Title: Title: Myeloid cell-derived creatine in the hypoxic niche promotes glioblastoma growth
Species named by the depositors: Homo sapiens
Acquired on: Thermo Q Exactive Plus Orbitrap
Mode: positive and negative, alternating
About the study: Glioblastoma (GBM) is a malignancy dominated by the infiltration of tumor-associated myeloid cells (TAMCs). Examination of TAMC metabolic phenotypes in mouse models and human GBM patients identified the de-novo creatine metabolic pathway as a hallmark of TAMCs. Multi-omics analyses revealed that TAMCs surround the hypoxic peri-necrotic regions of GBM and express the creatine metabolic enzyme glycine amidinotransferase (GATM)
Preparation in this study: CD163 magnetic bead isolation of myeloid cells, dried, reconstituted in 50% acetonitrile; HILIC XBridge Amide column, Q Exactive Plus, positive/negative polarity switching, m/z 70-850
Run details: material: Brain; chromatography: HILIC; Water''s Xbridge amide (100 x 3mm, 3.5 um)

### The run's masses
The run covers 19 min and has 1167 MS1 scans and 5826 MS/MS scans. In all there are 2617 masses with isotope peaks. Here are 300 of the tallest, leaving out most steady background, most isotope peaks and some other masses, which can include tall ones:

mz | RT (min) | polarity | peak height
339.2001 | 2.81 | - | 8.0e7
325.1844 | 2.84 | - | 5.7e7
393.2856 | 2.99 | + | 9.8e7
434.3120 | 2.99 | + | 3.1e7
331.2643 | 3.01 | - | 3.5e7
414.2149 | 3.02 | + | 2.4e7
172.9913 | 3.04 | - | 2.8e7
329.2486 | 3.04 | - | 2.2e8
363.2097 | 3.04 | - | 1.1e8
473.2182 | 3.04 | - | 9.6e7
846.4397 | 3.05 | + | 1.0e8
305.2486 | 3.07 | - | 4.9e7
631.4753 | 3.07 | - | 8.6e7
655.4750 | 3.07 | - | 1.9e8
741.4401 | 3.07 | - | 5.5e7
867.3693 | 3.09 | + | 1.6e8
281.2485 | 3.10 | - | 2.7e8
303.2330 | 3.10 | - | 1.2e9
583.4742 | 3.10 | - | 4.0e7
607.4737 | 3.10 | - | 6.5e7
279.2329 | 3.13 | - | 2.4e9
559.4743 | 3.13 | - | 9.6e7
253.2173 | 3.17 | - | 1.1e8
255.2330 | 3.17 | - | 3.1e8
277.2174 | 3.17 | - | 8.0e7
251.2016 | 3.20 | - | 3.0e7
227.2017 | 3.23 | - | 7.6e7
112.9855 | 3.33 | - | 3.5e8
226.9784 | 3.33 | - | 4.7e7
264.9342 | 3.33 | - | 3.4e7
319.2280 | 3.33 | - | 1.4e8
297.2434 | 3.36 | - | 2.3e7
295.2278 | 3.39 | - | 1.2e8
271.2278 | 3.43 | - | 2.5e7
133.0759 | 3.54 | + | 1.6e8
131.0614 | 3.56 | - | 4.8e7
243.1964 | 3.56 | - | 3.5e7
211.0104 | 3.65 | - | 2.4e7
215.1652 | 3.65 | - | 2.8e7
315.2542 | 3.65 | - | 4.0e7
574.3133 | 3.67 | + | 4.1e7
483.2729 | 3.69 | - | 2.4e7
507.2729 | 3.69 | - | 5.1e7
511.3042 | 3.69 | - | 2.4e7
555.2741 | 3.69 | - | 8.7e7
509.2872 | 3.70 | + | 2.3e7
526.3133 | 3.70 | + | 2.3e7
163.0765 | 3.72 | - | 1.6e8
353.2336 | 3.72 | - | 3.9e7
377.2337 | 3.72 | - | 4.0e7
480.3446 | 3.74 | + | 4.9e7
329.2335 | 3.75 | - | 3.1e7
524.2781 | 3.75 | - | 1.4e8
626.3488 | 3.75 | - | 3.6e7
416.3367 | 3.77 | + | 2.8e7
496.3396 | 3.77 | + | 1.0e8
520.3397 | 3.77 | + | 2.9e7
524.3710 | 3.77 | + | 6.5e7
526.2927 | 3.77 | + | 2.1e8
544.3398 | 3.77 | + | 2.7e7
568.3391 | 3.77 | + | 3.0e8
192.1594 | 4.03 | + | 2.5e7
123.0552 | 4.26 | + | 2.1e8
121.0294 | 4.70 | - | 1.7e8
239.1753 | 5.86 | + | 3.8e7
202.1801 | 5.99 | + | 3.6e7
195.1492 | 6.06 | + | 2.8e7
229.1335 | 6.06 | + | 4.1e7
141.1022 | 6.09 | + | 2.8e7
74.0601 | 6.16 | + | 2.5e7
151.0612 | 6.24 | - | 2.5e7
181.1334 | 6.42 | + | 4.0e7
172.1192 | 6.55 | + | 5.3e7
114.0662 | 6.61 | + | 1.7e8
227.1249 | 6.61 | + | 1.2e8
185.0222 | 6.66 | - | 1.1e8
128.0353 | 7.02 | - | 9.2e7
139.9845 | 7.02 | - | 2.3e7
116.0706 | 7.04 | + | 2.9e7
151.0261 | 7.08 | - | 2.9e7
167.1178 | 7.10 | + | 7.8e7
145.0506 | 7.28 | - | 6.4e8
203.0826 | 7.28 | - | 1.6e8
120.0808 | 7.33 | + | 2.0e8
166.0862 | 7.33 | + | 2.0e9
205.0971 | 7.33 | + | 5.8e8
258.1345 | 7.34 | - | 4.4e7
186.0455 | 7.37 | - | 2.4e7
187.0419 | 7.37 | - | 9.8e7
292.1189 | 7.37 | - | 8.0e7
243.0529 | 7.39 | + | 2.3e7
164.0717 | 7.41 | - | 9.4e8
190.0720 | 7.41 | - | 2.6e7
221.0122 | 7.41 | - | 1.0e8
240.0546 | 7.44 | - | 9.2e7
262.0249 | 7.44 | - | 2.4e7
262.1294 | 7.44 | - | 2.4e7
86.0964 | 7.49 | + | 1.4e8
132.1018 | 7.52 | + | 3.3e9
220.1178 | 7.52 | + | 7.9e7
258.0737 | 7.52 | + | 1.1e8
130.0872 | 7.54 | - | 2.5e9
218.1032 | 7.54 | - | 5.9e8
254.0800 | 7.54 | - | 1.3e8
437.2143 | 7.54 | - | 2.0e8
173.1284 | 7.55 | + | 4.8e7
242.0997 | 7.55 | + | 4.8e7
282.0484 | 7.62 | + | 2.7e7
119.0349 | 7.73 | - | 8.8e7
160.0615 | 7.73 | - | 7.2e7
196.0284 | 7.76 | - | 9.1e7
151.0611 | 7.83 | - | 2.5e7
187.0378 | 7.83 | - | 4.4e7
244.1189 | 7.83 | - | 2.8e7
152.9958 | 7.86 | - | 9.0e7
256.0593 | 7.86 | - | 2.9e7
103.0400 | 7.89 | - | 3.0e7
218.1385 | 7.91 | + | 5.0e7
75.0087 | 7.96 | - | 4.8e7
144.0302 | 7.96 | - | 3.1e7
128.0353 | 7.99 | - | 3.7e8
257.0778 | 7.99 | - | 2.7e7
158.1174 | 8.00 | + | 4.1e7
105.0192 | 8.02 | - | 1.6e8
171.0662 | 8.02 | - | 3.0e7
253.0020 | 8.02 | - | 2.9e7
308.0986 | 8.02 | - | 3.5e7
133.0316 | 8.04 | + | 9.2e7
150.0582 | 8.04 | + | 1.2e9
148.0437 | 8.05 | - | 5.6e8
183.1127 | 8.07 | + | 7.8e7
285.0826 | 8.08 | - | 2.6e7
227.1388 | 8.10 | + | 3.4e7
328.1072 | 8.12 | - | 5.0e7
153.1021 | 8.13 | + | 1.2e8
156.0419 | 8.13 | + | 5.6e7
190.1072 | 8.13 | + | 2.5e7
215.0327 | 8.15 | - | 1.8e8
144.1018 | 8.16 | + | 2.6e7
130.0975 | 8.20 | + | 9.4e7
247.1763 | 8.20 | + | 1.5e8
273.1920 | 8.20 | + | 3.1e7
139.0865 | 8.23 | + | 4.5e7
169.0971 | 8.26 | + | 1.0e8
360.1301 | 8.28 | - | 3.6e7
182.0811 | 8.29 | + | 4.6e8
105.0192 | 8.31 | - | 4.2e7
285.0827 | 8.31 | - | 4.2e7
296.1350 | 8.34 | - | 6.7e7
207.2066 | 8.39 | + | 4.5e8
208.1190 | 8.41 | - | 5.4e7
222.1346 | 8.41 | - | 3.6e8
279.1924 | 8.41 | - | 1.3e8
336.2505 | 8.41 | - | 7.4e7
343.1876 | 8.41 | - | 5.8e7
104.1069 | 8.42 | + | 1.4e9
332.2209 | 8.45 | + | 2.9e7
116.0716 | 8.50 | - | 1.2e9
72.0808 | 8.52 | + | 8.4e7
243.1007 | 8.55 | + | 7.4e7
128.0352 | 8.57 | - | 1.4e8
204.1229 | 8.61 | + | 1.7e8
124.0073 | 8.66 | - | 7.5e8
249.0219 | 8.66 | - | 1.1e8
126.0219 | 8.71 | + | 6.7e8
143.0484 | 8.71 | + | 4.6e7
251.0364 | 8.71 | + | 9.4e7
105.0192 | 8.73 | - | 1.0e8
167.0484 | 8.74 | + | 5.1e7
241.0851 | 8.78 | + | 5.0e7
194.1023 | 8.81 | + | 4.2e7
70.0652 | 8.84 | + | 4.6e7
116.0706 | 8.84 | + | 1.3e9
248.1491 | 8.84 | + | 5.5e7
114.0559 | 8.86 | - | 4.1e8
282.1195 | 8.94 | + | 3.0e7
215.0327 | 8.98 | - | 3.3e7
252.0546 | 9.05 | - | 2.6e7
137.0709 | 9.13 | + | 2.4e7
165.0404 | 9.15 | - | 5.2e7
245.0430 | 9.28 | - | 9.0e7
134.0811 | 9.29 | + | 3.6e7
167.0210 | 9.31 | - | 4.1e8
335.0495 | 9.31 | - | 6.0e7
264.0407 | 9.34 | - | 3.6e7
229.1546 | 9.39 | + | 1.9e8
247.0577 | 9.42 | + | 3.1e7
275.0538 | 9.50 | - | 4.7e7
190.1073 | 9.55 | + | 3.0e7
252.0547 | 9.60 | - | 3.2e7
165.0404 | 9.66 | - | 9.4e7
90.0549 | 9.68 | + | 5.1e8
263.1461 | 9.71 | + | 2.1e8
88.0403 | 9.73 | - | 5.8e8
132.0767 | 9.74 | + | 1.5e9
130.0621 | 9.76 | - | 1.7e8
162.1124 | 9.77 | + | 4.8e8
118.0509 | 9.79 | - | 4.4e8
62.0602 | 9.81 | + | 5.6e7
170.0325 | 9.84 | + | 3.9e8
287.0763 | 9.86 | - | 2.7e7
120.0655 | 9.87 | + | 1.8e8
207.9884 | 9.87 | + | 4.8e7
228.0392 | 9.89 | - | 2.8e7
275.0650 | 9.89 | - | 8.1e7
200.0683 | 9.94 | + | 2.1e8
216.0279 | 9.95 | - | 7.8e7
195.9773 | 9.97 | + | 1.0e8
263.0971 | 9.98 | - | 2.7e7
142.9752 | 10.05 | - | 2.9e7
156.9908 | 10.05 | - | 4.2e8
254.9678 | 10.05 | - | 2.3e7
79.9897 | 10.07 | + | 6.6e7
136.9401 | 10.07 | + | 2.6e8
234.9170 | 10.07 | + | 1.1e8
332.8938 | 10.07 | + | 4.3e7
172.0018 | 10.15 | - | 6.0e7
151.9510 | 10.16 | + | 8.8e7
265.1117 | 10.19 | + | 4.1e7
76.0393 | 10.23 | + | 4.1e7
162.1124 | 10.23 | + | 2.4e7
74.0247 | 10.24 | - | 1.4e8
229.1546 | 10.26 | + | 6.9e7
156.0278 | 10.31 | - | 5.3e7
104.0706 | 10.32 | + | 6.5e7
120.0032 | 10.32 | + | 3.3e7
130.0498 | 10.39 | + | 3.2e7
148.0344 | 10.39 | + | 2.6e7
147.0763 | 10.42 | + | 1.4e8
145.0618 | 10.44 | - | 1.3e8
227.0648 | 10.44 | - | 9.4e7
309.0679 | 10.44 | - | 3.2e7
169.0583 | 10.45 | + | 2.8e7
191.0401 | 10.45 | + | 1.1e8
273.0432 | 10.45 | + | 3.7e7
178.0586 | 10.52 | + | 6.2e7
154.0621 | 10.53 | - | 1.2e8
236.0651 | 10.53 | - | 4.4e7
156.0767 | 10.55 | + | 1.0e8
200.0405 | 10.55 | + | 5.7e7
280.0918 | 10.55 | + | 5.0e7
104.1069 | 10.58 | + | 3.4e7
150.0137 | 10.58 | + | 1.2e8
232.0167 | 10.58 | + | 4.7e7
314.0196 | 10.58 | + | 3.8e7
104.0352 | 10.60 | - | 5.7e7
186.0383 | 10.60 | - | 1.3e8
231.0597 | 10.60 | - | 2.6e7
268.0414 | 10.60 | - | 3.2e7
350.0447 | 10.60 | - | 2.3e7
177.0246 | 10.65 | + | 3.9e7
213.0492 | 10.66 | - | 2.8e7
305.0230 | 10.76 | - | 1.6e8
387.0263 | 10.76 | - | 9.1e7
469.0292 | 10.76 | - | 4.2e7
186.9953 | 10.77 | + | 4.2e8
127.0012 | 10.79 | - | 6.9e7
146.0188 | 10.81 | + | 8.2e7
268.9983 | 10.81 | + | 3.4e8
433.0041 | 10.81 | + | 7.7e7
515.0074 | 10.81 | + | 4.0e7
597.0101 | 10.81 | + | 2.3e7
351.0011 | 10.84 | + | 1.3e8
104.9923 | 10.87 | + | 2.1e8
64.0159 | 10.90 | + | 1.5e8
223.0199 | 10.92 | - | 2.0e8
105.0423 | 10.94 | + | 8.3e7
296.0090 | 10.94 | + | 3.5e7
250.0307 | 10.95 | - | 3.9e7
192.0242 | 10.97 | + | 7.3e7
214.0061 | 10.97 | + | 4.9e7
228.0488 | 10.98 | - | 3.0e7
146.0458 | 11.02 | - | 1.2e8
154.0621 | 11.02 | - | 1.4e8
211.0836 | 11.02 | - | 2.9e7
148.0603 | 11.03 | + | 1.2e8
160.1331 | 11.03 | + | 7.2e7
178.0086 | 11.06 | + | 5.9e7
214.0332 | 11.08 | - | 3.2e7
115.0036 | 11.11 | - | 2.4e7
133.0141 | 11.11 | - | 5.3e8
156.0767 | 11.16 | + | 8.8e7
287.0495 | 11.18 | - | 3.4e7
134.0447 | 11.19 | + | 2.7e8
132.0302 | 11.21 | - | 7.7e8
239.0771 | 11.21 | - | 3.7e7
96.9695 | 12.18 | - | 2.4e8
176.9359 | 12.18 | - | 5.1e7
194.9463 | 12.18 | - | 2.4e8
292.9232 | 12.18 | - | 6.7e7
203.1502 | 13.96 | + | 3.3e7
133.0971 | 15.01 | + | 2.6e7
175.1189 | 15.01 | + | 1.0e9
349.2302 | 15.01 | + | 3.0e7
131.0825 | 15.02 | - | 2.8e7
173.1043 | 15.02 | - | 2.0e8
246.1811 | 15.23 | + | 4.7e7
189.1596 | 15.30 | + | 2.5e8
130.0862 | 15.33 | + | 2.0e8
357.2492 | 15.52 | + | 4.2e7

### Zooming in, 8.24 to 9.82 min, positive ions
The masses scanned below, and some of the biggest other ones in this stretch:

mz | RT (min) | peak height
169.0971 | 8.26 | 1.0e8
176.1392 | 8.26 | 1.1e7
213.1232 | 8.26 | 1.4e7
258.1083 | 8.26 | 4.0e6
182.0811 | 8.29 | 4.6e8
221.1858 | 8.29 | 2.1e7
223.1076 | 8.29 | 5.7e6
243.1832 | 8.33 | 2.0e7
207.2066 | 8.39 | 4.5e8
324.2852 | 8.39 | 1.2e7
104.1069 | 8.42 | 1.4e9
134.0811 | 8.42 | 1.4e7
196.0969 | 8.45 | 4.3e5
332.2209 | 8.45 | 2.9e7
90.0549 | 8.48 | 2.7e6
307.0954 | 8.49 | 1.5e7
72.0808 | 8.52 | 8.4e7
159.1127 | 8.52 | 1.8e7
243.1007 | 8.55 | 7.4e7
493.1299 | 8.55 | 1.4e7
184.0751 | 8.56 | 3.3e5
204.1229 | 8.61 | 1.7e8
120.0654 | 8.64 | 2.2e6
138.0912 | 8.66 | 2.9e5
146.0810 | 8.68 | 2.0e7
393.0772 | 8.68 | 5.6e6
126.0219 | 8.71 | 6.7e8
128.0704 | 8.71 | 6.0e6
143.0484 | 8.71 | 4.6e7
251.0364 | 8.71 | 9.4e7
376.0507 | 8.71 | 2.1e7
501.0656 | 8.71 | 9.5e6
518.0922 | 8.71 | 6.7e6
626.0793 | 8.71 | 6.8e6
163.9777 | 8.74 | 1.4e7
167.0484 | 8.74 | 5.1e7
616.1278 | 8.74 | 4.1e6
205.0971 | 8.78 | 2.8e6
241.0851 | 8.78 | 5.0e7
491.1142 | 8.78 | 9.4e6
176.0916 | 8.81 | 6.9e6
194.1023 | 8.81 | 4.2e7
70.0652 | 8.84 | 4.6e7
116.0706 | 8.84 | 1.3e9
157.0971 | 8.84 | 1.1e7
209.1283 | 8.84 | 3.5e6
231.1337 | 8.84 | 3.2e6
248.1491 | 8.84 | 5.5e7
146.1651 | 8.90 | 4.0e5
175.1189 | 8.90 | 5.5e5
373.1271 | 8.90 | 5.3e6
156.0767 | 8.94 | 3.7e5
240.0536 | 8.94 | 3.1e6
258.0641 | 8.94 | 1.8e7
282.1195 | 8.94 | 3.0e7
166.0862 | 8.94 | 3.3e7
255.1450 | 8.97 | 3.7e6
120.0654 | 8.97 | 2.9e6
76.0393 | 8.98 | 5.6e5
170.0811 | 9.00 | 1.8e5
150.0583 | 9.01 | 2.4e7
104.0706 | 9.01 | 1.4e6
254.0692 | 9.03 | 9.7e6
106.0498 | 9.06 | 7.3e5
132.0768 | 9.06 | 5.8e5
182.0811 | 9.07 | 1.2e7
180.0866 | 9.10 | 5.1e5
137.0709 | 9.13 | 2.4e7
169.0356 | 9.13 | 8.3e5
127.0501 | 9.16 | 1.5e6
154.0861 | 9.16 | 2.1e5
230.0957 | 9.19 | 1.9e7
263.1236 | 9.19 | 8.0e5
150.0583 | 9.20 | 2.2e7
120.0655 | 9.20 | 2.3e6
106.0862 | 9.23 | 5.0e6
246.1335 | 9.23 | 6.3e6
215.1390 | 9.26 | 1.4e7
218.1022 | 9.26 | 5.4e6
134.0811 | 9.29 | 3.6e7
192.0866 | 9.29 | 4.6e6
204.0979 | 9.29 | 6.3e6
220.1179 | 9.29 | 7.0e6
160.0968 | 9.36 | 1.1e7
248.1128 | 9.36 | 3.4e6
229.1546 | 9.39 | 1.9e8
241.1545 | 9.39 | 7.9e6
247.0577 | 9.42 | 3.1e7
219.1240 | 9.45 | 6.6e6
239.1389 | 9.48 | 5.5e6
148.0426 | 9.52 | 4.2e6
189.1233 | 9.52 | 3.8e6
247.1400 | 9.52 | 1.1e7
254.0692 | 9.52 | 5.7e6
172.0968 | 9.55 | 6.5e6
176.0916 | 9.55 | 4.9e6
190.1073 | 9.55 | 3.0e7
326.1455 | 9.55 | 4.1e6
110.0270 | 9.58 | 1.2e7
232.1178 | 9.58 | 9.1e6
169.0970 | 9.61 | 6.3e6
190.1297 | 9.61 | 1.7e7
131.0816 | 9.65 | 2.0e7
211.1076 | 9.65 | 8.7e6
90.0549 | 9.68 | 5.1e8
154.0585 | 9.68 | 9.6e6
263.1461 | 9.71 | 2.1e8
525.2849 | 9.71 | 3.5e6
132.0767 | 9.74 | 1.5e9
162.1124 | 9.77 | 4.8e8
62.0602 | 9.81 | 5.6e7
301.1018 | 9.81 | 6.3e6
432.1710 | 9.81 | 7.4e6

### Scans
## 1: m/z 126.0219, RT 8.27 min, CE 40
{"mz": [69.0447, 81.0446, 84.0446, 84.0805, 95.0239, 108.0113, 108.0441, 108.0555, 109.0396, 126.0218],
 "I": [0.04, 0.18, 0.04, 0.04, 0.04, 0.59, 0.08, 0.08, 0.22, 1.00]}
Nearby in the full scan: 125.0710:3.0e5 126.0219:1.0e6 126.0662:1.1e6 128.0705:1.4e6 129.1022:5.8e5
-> Losses from the precursor: H2O to 108.0113. Likely Taurine, NCCS(=O)(=O)O (C2H7NO3S, [M+H]+). Class: Organic sulfonic acids and derivatives. A better scan would help confirm this. The spectrum may be mixed.
Chance of each structure for C2H7NO3S [M+H]+:
Taurine, NCCS(=O)(=O)O: 0.88
something else: 0.12

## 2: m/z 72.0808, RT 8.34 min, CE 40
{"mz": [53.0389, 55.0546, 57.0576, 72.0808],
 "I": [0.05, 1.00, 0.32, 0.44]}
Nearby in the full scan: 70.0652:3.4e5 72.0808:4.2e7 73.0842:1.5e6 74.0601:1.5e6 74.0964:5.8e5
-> Losses from the precursor: NH3 to 55.0546. The ion is C4H10N+. May be an in-source fragment.

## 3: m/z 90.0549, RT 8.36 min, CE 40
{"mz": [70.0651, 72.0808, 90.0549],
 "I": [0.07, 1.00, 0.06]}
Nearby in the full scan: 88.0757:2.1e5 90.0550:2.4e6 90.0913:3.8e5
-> Tentative composition C3H8NO2+. Some main peaks are unassigned, so the spectrum may be mixed.

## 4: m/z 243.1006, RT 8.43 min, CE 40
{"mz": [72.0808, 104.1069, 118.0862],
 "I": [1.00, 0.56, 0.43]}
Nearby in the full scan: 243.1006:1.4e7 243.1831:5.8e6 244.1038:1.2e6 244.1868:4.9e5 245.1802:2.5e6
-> Small ions: 118.0862 C5H12NO2+, 104.1069 C5H14NO+, 72.0808 C4H10N+. Commonly read as 104.1069 (choline), though other structures fit. Formula candidates: C7H19N2O5S+ 0.34.

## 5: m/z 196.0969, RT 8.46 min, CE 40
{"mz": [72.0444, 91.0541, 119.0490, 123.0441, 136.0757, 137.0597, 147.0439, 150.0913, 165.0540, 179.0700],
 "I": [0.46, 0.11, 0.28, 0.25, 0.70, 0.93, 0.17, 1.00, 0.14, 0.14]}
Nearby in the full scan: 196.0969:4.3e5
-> Assigned ions: 150.0913 C9H12NO+, 137.0597 C8H9O2+, 136.0757 C8H10NO+, 72.0444 C3H6NO+. The ion is C10H14NO3+. Class: Carboxylic acids and derivatives.

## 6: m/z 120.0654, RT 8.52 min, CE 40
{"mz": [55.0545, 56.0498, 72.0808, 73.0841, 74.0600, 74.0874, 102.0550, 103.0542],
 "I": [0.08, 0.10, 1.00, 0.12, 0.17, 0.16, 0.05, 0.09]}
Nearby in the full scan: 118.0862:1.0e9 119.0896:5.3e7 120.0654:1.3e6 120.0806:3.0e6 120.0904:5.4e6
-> Assigned ions: 74.0600 C3H8NO+, 56.0498 C3H6N+. Ion C4H10NO3+, likely [M+H]+ of C4H9NO3; structure open. The spectrum may be mixed.

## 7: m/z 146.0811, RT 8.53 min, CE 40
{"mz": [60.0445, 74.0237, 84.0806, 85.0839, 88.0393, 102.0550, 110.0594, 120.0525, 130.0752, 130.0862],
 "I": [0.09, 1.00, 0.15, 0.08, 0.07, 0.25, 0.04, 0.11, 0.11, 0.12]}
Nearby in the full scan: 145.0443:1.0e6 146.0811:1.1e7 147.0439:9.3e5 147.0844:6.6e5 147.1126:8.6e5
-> The ion is C6H12NO3+. Class: Carboxylic acids and derivatives.

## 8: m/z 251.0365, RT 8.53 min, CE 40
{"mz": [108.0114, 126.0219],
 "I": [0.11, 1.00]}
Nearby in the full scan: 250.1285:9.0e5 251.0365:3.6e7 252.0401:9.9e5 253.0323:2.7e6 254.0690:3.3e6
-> This mass peaks at the same time as that of scan 1, and together they fit one molecule, C2H7NO3S, as [M+H]+ there and [2M+H]+ here. That would make the ion C4H15N2O6S2+.

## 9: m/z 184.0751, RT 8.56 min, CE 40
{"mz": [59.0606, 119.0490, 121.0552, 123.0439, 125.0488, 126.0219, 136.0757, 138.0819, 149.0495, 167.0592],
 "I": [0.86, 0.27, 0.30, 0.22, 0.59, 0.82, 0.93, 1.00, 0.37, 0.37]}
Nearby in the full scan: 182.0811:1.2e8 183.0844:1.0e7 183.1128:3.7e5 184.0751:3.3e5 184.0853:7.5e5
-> The ion is C4H14N3O3S+. Another ion of the same compound would help confirm this. The spectrum may be mixed.

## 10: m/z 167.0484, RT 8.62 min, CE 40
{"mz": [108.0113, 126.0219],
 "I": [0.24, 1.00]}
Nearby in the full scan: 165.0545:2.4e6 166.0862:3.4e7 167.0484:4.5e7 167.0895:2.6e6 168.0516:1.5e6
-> The ion is C4H11N2O3S+. Class: Organic sulfonic acids and derivatives.

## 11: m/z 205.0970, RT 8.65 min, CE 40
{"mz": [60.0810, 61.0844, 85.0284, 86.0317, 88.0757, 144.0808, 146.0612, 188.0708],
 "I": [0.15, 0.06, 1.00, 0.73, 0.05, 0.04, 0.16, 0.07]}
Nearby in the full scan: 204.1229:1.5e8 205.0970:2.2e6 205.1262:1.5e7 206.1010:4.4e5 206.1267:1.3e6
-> Fragments: 188.0708 C11H10NO2+, 144.0808 C10H10N+, 85.0284 C4H5O2+. Likely Tryptophan, NC(Cc1c[nH]c2ccccc12)C(=O)O (C11H12N2O2, [M+H]+). The spectrum may be mixed.

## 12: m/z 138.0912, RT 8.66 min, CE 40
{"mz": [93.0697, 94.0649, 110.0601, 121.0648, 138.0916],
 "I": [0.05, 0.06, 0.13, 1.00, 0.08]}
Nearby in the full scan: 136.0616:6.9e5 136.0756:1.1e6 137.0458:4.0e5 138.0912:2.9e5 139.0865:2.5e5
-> Ion C8H12NO+, likely [M+H]+ of C8H11NO; structure open. Class: Benzene and substituted derivatives.
Chance of each structure for C8H11NO [M+H]+:
Tyramine, NCCc1ccc(O)cc1: 0.12
something else: 0.88

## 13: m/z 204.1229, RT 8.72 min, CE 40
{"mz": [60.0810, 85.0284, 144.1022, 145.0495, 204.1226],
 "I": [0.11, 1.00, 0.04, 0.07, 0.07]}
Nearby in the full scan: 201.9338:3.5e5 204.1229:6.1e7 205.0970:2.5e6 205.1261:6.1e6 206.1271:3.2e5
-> The ion is C9H18NO4+. Class: Carboxylic acids and derivatives.

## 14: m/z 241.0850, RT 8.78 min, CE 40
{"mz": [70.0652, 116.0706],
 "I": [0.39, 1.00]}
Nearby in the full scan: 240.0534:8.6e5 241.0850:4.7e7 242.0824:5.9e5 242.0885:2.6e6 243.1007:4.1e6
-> The ion is C7H17N2O5S+. Class: Carboxylic acids and derivatives.

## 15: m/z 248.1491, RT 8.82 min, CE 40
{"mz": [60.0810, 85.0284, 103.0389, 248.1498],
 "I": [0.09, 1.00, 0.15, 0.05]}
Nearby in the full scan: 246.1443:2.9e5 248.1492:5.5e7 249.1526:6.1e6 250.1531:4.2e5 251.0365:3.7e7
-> CAR 4:0;O, C11H21NO5, [M+H]+ (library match).

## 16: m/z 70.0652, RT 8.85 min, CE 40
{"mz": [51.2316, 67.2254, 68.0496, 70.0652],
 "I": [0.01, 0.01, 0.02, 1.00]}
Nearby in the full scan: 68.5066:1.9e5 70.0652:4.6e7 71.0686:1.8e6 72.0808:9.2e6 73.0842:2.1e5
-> Elutes with scan 14, which has this ion among its fragments, so it may be a piece formed before the scan. Without that clue: The ion is C4H8N+. May be an in-source fragment.

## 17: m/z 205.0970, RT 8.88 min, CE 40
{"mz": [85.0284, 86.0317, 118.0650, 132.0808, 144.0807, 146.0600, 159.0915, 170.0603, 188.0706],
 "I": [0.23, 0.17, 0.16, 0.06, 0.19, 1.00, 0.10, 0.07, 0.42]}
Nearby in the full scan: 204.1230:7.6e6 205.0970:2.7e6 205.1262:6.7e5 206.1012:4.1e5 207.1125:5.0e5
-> Losses: H3N (ammonia) to 188.0706, CH2O2 (formic acid (or H2O + CO)) to 159.0915. Marker ions: 159.0915 tryptophan immonium. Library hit: Tryptophan; C11H12N2O2; [M+H]+; NC(Cc1c[nH]c2ccccc12)C(=O)O.

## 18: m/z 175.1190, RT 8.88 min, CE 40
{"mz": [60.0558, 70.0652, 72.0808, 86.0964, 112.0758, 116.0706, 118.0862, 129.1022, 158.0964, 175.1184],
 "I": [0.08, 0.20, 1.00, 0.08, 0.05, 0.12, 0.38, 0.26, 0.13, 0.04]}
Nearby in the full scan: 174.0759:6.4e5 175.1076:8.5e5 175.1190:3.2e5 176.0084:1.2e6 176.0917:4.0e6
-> Ion C6H15N4O2+, likely [M+H]+ of C6H14N4O2; structure open. Class: Carboxylic acids and derivatives.
Chance of each structure for C6H14N4O2 [M+H]+:
Arginine, NC(N)=NCCCC(N)C(=O)O: 0.24
something else: 0.76

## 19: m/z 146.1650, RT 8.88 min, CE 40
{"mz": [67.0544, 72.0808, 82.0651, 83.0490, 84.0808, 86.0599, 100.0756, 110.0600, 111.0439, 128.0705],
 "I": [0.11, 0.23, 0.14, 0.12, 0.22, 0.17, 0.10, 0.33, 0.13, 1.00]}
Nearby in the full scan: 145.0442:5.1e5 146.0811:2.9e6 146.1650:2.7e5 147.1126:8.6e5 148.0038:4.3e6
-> The ion is C7H20N3+. Some main peaks are unassigned, so the spectrum may be mixed. The spectrum may be mixed.

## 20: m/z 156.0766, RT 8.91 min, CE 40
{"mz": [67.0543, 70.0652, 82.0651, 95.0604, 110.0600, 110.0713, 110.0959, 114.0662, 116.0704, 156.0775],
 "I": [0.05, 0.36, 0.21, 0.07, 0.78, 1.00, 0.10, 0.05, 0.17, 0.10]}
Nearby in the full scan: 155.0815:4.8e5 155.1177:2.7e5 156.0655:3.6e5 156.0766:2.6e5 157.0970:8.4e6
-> Fragment formulas: 110.0713 C5H8N3+, 82.0651 C5H8N+, 70.0652 C4H8N+. Ion C6H10N3O2+, likely [M+H]+ of C6H9N3O2; structure open. Class: Carboxylic acids and derivatives.
Chance of each structure for C6H9N3O2 [M+H]+:
histidine, NC(Cc1c[nH]cn1)C(=O)O: 0.36
something else: 0.64

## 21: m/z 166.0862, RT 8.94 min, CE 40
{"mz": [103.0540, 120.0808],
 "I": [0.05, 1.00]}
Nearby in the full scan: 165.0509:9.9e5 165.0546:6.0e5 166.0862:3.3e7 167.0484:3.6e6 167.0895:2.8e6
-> C9H11NO2, seen as [M+H]+; assigned to Phenylalanine, NC(Cc1ccccc1)C(=O)O. Class: Carboxylic acids and derivatives.
Chance of each structure for C9H11NO2 [M+H]+:
Phenylalanine, NC(Cc1ccccc1)C(=O)O: 0.94
something else: 0.06

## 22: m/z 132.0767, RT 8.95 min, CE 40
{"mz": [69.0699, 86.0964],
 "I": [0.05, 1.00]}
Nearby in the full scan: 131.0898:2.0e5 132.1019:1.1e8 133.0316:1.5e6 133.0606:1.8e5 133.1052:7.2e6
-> Tentative composition C4H10N3O2+. Another ion of the same compound would help confirm this. Some main peaks are unassigned, so the spectrum may be mixed. The spectrum may be mixed.

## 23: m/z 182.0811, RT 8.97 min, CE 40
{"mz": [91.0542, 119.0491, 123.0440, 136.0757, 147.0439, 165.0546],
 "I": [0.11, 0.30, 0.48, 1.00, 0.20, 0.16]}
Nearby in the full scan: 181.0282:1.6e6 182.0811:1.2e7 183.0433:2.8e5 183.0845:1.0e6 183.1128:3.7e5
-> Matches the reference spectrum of Tyrosine. Formula C9H11NO3, ion [M+H]+, structure NC(Cc1ccc(O)cc1)C(=O)O.

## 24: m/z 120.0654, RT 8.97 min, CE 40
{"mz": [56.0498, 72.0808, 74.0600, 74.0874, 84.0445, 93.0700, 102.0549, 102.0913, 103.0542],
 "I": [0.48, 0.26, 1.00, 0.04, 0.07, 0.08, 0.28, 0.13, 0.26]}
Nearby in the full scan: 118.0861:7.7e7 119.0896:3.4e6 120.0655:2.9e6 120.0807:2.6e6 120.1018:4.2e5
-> Peaks explained: 102.0549 C4H8NO2+, 84.0445 C4H6NO+, 74.0600 C3H8NO+, 56.0498 C3H6N+. C4H9NO3, seen as [M+H]+. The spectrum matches threonine, CC(O)C(N)C(=O)O (MSI level 2).

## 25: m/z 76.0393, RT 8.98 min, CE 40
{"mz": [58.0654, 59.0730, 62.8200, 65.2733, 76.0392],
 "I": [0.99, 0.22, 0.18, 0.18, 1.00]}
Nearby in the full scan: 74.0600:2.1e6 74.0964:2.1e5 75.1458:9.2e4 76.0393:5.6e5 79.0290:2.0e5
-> The ion is C2H6NO2+. Some main peaks are unassigned, so the spectrum may be mixed.

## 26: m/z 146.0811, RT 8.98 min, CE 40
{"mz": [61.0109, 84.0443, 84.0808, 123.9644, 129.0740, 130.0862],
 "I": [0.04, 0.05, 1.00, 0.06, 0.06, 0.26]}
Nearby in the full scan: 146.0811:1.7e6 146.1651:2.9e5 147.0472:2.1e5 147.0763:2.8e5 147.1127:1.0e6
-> The ion is C6H12NO3+.

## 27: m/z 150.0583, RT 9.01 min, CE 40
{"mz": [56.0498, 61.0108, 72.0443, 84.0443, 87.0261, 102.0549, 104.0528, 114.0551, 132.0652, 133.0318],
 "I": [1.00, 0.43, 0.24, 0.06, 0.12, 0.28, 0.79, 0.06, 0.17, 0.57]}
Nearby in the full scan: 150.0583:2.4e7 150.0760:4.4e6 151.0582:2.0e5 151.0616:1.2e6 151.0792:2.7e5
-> Peaks explained: 133.0318 C5H9O2S+, 104.0528 C4H10NS+, 61.0108 C2H5S+, 56.0498 C3H6N+. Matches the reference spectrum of Methionine. Formula C5H11NO2S, ion [M+H]+, structure CSCCC(N)C(=O)O. Class: Carboxylic acids and derivatives.

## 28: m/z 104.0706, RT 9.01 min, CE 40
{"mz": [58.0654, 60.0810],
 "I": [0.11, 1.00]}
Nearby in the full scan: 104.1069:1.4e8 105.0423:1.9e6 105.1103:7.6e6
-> Losses from the precursor: CO2 to 60.0810. Fragments: 60.0810 C3H10N+, 58.0654 C3H8N+. Ion C4H10NO2+, likely [M+H]+ of C4H9NO2; structure open. The spectrum may be mixed.
Chance of each structure:
2-aminobutyric acid, CCC(N)C(=O)O as [M+H]+: 0.14
gamma-Aminobutyric acid, NCCCC(=O)O as [M+H]+: 0.03
carboxy(trimethyl)azanium, C[N+](C)(C)C(=O)O as [M]+: 0.03
something else: 0.80

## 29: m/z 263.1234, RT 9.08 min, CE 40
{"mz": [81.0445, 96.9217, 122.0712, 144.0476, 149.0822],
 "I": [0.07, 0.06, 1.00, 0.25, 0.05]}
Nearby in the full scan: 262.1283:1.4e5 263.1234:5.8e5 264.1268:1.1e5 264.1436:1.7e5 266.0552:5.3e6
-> Tentative composition C10H19N2O6+. Another ion of the same compound would help confirm this.

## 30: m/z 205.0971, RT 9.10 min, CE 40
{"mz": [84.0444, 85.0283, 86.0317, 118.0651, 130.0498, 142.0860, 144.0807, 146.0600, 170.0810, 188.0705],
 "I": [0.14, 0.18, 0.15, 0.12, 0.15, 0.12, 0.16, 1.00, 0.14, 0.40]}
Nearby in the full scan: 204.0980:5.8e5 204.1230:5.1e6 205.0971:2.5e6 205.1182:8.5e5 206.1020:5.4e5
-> Assigned product ions: 188.0705 C11H10NO2+, 146.0600 C9H8NO+, 144.0807 C10H10N+, 118.0651 C8H8N+. Level 3: C11H12N2O2 | [M+H]+ | Tryptophan or isomer | NC(Cc1c[nH]c2ccccc12)C(=O)O

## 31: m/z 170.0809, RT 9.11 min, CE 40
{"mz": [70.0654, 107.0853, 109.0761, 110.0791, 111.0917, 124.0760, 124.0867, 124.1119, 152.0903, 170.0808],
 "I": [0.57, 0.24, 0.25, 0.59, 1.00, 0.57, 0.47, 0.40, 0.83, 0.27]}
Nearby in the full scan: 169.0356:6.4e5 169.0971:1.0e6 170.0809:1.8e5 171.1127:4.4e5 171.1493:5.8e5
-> Losses from the precursor: CH2O2 to 124.0760. Tentative composition C8H12NO3+. The call may need more than this one scan. Some main peaks are unassigned, so the spectrum may be mixed.

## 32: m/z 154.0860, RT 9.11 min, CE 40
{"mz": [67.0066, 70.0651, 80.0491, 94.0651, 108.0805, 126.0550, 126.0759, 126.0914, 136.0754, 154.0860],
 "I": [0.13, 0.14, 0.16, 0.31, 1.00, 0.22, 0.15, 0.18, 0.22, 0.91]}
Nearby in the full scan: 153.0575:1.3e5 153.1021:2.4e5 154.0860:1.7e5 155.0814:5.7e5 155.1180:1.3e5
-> The ion is C8H12NO2+.
Chance of each structure for C8H11NO2 [M+H]+:
3-pyrrolidin-1-yl-2H-furan-5-one, O=C1C=C(N2CCCC2)CO1: 0.12
something else: 0.88

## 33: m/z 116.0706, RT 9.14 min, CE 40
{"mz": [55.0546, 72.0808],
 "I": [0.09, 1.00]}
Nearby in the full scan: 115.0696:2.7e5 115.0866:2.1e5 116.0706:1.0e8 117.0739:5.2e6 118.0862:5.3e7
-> The ion is C5H10NO2+.

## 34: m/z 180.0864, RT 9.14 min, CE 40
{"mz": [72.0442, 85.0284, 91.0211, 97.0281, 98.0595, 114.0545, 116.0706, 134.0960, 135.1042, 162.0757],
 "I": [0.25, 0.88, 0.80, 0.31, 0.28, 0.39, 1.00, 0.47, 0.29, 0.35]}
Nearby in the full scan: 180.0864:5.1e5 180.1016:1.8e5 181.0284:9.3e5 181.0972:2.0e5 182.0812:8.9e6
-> Ion C6H14NO5+, likely [M+H]+ of C6H13NO5; structure open.
Chance of each structure for C6H13NO5 [M+H]+:
Glucosamine, NC1C(O)OC(CO)C(O)C1O: 0.17
2-amino-3,4,5,6-tetrahydroxyhexanal, NC(C=O)C(O)C(O)C(O)CO: 0.15
2-amino-2,5-bis(hydroxymethyl)oxolane-3,4-diol, NC1(CO)OC(CO)C(O)C1O: 0.08
6-iminohexane-1,2,3,4,5-pentol, N=CC(O)C(O)C(O)C(O)CO: 0.06
2-amino-6-(hydroxymethyl)oxane-3,4,5-triol, NC1OC(CO)C(O)C(O)C1O: 0.06
something else: 0.48

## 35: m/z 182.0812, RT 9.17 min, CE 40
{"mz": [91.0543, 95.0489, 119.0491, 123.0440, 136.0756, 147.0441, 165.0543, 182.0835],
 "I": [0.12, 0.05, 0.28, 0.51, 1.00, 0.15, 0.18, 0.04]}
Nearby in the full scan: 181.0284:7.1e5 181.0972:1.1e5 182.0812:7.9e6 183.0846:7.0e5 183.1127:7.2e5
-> Neutral losses: H3N (ammonia) to 165.0543, CH2O2 (formic acid (or H2O + CO)) to 136.0756. Characteristic ions: 136.0756 tyrosine immonium, 91.0543 benzyl/tropylium. Level 2: Tyrosine | C9H11NO3 | [M+H]+ | NC(Cc1ccc(O)cc1)C(=O)O

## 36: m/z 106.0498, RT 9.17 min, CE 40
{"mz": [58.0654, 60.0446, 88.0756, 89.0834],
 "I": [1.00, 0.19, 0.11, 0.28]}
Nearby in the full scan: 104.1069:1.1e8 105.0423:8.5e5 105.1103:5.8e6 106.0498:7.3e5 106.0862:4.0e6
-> The ion is C3H8NO3+. The spectrum may be mixed.

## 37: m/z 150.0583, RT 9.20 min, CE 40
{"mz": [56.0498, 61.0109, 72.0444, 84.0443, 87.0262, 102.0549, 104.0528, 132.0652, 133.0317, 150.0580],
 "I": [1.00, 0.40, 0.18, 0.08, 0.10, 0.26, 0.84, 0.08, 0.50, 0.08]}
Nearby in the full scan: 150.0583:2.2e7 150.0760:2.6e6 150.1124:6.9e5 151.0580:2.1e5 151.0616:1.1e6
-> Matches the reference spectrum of Methionine. Formula C5H11NO2S, ion [M+H]+, structure CSCCC(N)C(=O)O. Compound class: Organic acids and derivatives > Carboxylic acids and derivatives.

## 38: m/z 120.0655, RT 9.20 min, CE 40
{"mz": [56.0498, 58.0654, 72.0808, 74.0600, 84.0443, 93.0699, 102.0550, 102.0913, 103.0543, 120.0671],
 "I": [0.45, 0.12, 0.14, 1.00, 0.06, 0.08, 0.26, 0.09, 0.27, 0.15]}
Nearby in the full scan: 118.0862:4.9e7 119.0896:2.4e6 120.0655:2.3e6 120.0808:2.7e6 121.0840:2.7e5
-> Assigned ions: 102.0550 C4H8NO2+, 74.0600 C3H8NO+, 58.0654 C3H8N+, 56.0498 C3H6N+. Ion C4H10NO3+, likely [M+H]+ of C4H9NO3; structure open. Class: Carboxylic acids and derivatives.
Chance of each structure for C4H9NO3 [M+H]+:
threonine, CC(O)C(N)C(=O)O: 0.16
something else: 0.84

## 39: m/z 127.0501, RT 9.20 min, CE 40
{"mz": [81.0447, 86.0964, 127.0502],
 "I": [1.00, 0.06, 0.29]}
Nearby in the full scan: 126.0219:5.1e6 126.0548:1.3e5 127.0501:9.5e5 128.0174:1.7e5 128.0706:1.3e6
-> Losses from the precursor: CH2O2 to 81.0447. Tentatively 4-imidazoleacetic acid, O=C(O)Cc1cnc[nH]1 (C5H6N2O2, [M+H]+).
Chance of each structure for C5H6N2O2 [M+H]+:
4-imidazoleacetic acid, O=C(O)Cc1cnc[nH]1: 0.55
4,5-dihydropyrimidine-4-carboxylic acid, O=C(O)C1CC=NC=N1: 0.12
something else: 0.33

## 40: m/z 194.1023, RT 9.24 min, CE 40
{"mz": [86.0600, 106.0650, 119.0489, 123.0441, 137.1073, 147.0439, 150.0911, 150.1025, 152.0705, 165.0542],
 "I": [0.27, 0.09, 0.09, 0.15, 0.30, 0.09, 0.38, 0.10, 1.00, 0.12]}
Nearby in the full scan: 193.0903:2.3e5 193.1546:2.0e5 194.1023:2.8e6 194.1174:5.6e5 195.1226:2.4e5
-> Small ions: 150.1025 C8H12N3+, 86.0600 C4H8NO+.

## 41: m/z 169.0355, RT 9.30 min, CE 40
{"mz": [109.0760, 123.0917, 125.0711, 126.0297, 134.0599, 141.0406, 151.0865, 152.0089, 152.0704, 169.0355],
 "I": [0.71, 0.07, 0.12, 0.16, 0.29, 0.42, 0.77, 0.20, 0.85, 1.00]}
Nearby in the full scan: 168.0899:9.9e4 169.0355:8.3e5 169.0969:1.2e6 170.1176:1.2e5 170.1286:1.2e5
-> Losses from the precursor: CO to 141.0406. Tentative composition C5H5N4O3+. The call may need more than this one scan. Some main peaks are unassigned, so the spectrum may be mixed. The spectrum may be mixed.

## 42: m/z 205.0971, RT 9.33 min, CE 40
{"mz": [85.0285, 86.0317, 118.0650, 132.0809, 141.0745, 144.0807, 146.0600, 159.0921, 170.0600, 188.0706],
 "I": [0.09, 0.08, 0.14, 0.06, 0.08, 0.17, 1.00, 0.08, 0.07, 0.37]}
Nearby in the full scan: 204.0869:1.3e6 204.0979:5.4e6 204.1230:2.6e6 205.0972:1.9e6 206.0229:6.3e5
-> Assigned product ions: 188.0706 C11H10NO2+, 146.0600 C9H8NO+. [M+H]+ of C11H12N2O2. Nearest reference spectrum Tryptophan, NC(Cc1c[nH]c2ccccc12)C(=O)O; the fit is partial, so an isomer is as likely. Class: Organoheterocyclic compounds > Indoles and derivatives.

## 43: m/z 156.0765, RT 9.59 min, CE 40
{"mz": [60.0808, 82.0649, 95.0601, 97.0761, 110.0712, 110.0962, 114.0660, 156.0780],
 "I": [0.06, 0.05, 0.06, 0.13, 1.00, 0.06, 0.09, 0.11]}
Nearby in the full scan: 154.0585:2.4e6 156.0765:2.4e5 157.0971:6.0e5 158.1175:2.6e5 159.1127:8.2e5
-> Losses from the precursor: CH2O2 to 110.0712. Likely histidine, NC(Cc1c[nH]cn1)C(=O)O (C6H9N3O2, [M+H]+). Class: Carboxylic acids and derivatives.
Chance of each structure for C6H9N3O2 [M+H]+:
histidine, NC(Cc1c[nH]cn1)C(=O)O: 0.84
something else: 0.16

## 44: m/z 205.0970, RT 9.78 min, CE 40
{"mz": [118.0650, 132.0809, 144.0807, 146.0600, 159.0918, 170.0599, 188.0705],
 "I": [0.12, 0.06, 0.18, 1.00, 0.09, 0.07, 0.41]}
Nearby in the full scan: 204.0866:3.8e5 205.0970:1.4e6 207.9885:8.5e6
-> Putatively Tryptophan (C11H12N2O2, [M+H]+): NC(Cc1c[nH]c2ccccc12)C(=O)O Isomers are not excluded. Class: Indoles and derivatives.

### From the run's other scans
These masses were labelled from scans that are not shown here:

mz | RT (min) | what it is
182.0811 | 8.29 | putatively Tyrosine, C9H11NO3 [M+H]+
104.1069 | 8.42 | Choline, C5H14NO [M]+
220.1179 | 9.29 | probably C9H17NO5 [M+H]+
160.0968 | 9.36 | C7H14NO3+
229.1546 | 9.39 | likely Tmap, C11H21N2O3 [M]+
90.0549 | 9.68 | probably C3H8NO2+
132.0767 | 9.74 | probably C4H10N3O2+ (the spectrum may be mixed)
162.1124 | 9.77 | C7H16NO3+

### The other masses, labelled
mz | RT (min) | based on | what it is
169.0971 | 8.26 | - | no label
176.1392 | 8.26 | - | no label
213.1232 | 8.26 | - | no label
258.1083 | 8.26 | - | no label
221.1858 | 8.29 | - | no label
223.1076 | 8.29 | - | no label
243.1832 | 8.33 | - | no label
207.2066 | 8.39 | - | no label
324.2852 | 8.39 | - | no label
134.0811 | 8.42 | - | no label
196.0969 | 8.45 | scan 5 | C10H14NO3+
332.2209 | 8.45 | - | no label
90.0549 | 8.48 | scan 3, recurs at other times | tentatively C3H8NO2+ (the spectrum may be mixed) (perhaps background, or a peak's tail)
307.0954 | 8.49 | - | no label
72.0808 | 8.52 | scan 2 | C4H10N+
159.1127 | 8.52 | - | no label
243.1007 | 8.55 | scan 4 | no label
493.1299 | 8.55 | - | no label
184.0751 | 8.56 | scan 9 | probably C4H14N3O3S+ (the spectrum may be mixed)
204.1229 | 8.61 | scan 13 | C9H18NO4+
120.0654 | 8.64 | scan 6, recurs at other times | probably C4H9NO3 [M+H]+ (the spectrum may be mixed) (perhaps background, or a peak's tail)
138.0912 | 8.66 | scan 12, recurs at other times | probably C8H11NO [M+H]+ (perhaps background, or a peak's tail)
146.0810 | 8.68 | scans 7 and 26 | C6H12NO3+
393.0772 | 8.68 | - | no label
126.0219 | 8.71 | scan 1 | likely Taurine, C2H7NO3S [M+H]+ (the spectrum may be mixed)
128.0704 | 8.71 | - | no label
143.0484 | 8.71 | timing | probably [M+NH4]+ of the molecule that gives 126.0219 (likely Taurine)
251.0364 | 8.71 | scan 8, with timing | probably [2M+H]+ of the molecule that gives 126.0219 (likely Taurine)
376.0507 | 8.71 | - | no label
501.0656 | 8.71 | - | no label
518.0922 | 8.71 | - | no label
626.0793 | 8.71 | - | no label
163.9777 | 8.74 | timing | probably [M+K]+ of the molecule that gives 126.0219 (likely Taurine)
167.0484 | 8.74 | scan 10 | C4H11N2O3S+
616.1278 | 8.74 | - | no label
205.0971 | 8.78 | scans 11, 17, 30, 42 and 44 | likely Tryptophan, C11H12N2O2 [M+H]+ (the spectrum may be mixed)
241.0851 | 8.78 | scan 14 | C7H17N2O5S+
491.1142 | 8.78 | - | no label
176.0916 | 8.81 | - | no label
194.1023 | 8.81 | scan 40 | no label
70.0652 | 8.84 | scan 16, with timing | C4H8N+, probably an in-source fragment of the molecule that gives 241.0851 (C7H17N2O5S+)
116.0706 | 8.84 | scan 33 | C5H10NO2+
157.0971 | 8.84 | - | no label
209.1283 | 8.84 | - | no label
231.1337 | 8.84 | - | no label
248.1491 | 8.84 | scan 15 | putatively CAR 4:0;O, C11H21NO5 [M+H]+
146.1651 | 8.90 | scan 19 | probably C7H20N3+ (the spectrum may be mixed)
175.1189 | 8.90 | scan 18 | probably C6H14N4O2 [M+H]+
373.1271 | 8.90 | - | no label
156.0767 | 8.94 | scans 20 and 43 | likely histidine, C6H9N3O2 [M+H]+
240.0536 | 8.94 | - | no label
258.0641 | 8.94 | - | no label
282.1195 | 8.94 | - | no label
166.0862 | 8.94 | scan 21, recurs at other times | Phenylalanine, C9H11NO2 [M+H]+ (perhaps background, or a peak's tail)
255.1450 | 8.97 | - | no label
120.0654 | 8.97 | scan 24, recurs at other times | putatively threonine, C4H9NO3 [M+H]+ (perhaps background, or a peak's tail)
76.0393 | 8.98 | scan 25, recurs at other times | probably C2H6NO2+ (the spectrum may be mixed) (perhaps background, or a peak's tail)
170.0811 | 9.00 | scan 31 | tentatively C8H12NO3+ (the spectrum may be mixed)
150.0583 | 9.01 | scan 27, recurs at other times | putatively Methionine, C5H11NO2S [M+H]+ (perhaps background, or a peak's tail)
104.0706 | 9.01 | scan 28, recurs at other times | probably C4H9NO2 [M+H]+ (the spectrum may be mixed) (perhaps background, or a peak's tail)
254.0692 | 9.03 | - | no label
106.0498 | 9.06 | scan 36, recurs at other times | probably C3H8NO3+ (the spectrum may be mixed) (perhaps background, or a peak's tail)
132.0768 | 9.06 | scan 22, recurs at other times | tentatively C4H10N3O2+ (the spectrum may be mixed) (perhaps background, or a peak's tail)
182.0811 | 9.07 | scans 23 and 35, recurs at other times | putatively Tyrosine, C9H11NO3 [M+H]+ (perhaps background, or a peak's tail)
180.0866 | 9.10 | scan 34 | probably C6H13NO5 [M+H]+
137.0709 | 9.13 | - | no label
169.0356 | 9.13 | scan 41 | tentatively C5H5N4O3+ (the spectrum may be mixed)
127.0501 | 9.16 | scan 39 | tentatively 4-imidazoleacetic acid, C5H6N2O2 [M+H]+
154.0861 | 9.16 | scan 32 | C8H12NO2+
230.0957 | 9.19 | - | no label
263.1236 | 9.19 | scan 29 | tentatively C10H19N2O6+
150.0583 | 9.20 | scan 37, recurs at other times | putatively Methionine, C5H11NO2S [M+H]+ (perhaps background, or a peak's tail)
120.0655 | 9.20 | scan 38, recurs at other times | probably C4H9NO3 [M+H]+ (perhaps background, or a peak's tail)
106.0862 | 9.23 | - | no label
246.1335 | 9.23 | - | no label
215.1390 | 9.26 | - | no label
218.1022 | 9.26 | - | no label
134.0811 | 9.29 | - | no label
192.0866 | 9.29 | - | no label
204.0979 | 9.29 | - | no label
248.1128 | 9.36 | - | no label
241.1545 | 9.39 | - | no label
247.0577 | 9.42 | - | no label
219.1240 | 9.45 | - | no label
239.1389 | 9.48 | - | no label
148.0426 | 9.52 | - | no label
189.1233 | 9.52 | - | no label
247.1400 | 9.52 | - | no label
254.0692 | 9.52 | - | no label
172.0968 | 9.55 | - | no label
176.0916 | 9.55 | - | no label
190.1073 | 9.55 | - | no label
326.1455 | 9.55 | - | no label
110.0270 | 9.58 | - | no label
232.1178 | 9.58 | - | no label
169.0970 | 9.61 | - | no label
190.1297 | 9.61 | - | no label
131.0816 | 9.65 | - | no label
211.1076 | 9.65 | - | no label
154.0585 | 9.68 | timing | probably [M+Na]+ of the molecule that gives 132.0767 (C4H9N3O2)
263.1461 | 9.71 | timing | probably [2M+H]+ of the molecule that gives 132.0767 (C4H9N3O2)
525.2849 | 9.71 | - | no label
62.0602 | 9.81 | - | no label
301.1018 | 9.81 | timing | probably [2M+K]+ of the molecule that gives 132.0767 (C4H9N3O2)
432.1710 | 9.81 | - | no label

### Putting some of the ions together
- At 8.71 min, 4 masses probably come from one molecule, likely Taurine (C2H7NO3S): 126.0219 [M+H]+, 143.0484 [M+NH4]+, 163.9777 [M+K]+ and 251.0364 [2M+H]+.
- At 9.74 min, 4 masses probably come from one molecule, C4H9N3O2: 132.0767 [M+H]+, 154.0585 [M+Na]+, 263.1461 [2M+H]+ and 301.1018 [2M+K]+.